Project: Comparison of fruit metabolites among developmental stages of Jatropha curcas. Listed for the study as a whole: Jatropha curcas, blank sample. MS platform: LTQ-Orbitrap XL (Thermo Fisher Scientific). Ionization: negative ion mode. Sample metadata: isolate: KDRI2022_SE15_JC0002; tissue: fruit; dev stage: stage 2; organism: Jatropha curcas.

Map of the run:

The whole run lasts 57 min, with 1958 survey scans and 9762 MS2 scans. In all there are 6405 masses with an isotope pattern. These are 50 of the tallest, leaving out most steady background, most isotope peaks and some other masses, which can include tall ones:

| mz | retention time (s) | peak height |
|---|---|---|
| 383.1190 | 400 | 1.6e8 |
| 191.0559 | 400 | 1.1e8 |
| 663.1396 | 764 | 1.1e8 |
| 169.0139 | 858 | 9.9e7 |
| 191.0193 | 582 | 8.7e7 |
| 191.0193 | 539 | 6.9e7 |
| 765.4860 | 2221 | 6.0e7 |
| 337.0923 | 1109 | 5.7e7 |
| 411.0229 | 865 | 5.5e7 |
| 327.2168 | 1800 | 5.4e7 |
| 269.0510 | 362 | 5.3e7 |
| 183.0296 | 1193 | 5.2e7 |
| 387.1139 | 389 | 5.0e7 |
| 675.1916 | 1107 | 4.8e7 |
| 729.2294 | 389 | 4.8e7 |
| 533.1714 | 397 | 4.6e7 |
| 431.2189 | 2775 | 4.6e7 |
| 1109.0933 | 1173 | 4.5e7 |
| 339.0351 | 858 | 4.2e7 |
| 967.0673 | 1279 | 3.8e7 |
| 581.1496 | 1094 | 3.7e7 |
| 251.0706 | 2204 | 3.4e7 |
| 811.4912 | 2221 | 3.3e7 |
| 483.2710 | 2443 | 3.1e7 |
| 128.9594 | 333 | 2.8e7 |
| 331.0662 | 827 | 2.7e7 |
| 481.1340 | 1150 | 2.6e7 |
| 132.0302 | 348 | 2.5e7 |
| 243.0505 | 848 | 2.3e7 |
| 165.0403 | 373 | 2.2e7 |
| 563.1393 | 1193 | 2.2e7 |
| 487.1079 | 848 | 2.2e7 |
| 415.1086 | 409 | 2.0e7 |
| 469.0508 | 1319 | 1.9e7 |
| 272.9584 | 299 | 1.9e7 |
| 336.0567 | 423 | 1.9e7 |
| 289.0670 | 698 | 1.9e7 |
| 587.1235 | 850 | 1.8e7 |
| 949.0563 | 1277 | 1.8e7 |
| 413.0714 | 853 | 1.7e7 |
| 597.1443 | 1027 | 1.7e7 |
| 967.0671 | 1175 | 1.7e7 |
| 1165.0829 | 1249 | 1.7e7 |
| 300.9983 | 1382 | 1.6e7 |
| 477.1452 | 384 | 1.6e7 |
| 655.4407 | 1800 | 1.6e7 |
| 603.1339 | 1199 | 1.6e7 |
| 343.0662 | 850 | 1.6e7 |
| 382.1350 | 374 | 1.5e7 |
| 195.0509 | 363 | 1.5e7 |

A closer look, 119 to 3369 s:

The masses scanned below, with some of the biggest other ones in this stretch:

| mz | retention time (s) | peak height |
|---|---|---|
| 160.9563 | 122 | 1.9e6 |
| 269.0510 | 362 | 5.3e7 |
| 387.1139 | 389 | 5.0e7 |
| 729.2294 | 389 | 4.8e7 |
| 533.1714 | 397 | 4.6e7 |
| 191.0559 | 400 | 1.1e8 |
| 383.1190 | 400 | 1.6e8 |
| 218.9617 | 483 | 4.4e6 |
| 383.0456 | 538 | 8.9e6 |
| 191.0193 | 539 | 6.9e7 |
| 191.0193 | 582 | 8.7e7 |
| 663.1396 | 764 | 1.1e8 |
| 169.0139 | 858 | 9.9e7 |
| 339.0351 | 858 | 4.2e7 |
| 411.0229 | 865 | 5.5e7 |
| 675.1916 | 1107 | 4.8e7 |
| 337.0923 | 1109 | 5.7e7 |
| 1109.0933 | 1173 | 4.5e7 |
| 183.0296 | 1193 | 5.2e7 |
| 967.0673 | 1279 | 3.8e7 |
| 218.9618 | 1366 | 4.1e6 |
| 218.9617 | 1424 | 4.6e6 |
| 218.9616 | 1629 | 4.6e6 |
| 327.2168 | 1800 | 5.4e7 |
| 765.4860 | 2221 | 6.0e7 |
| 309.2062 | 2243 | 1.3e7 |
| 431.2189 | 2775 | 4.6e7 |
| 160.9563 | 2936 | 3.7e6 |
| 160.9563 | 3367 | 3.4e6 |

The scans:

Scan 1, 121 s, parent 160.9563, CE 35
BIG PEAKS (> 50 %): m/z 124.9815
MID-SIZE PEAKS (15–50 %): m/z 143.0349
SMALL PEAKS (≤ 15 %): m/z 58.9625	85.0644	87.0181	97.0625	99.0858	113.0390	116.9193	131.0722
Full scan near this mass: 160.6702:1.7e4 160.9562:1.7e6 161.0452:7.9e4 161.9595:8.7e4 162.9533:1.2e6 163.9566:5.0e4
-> The ion is C6H3Cl2O-. May be an in-source fragment. (p = 0.92)

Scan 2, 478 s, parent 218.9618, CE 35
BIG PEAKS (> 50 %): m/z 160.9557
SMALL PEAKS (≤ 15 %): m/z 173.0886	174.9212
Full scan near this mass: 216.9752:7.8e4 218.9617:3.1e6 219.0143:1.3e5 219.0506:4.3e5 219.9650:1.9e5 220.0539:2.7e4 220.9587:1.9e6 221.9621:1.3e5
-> The ion is C8H5Cl2O3-. (p = 0.99)

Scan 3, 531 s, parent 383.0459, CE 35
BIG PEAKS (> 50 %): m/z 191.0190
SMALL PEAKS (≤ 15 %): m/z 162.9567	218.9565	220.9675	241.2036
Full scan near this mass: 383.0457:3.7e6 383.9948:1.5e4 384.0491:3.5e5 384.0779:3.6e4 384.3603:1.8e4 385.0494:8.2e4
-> The ion is C12H15O14-. Another ion of the same compound would help confirm this. (p = 0.98)

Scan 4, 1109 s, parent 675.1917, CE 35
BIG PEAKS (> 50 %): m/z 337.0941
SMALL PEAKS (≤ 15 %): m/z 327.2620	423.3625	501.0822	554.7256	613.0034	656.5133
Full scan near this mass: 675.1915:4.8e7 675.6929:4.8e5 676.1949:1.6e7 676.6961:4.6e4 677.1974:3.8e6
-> The ion is C32H35O16-. Another ion of the same compound would help confirm this. (p = 0.92)

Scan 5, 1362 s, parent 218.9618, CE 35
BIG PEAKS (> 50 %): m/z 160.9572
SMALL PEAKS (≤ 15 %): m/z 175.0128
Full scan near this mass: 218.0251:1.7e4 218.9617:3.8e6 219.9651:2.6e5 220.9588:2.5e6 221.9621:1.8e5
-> The ion is C8H5Cl2O3-. (p = 0.98)

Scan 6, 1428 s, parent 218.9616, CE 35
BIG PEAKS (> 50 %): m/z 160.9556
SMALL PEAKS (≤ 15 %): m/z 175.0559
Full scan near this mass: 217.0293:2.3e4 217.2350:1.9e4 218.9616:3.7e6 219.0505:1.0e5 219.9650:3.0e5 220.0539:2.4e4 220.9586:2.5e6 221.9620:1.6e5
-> The ion is C8H5Cl2O3-. (p = 1.00)

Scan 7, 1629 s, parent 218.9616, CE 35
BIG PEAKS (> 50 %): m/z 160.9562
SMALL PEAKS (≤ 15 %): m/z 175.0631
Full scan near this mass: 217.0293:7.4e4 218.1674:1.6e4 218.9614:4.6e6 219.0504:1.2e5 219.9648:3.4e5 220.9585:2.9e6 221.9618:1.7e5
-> The ion is C8H5Cl2O3-. (p = 0.99)

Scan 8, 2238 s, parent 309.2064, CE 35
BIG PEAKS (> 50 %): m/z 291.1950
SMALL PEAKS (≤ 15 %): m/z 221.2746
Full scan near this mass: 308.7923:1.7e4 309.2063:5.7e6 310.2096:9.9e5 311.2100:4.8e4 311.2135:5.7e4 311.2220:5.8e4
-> The ion is C18H29O4-. (p = 0.90)

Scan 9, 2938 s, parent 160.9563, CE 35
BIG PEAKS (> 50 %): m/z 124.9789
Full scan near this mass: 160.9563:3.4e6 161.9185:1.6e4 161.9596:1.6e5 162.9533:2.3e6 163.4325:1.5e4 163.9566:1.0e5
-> The ion is C6H3Cl2O-. May be an in-source fragment. (p = 0.94)

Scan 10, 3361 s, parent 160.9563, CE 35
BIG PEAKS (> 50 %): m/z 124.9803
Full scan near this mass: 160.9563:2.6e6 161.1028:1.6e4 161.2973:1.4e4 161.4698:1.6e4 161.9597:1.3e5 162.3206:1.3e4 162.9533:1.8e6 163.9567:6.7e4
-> The ion is C6H3Cl2O-. (p = 0.93)

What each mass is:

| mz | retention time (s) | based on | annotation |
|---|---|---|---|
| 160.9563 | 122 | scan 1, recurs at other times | probably C6H3Cl2O- (perhaps background, or a peak's tail) |
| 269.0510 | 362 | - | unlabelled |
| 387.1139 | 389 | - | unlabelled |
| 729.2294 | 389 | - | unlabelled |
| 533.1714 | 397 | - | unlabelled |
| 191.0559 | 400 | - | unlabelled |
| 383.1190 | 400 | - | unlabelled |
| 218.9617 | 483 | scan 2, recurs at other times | C8H5Cl2O3- (perhaps background, or a peak's tail) |
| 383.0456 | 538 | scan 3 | probably C12H15O14- |
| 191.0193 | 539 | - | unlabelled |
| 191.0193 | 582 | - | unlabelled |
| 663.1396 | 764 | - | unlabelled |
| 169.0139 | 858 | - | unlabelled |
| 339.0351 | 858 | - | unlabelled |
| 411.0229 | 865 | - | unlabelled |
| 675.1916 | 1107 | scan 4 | probably C32H35O16- |
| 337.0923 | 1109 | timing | probably an in-source fragment of the molecule that gives 675.1916 (C32H35O16-) |
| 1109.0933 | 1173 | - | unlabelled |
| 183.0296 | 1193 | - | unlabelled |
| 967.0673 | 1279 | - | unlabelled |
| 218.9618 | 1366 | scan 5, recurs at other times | C8H5Cl2O3- (perhaps background, or a peak's tail) |
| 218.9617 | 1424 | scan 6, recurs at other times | C8H5Cl2O3- (perhaps background, or a peak's tail) |
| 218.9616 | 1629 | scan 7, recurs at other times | C8H5Cl2O3- (perhaps background, or a peak's tail) |
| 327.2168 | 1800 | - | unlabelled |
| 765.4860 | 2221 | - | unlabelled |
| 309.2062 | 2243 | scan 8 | C18H29O4- |
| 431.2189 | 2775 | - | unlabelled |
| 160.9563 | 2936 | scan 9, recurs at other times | probably C6H3Cl2O- (perhaps background, or a peak's tail) |
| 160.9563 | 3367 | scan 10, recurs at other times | C6H3Cl2O- (perhaps background, or a peak's tail) |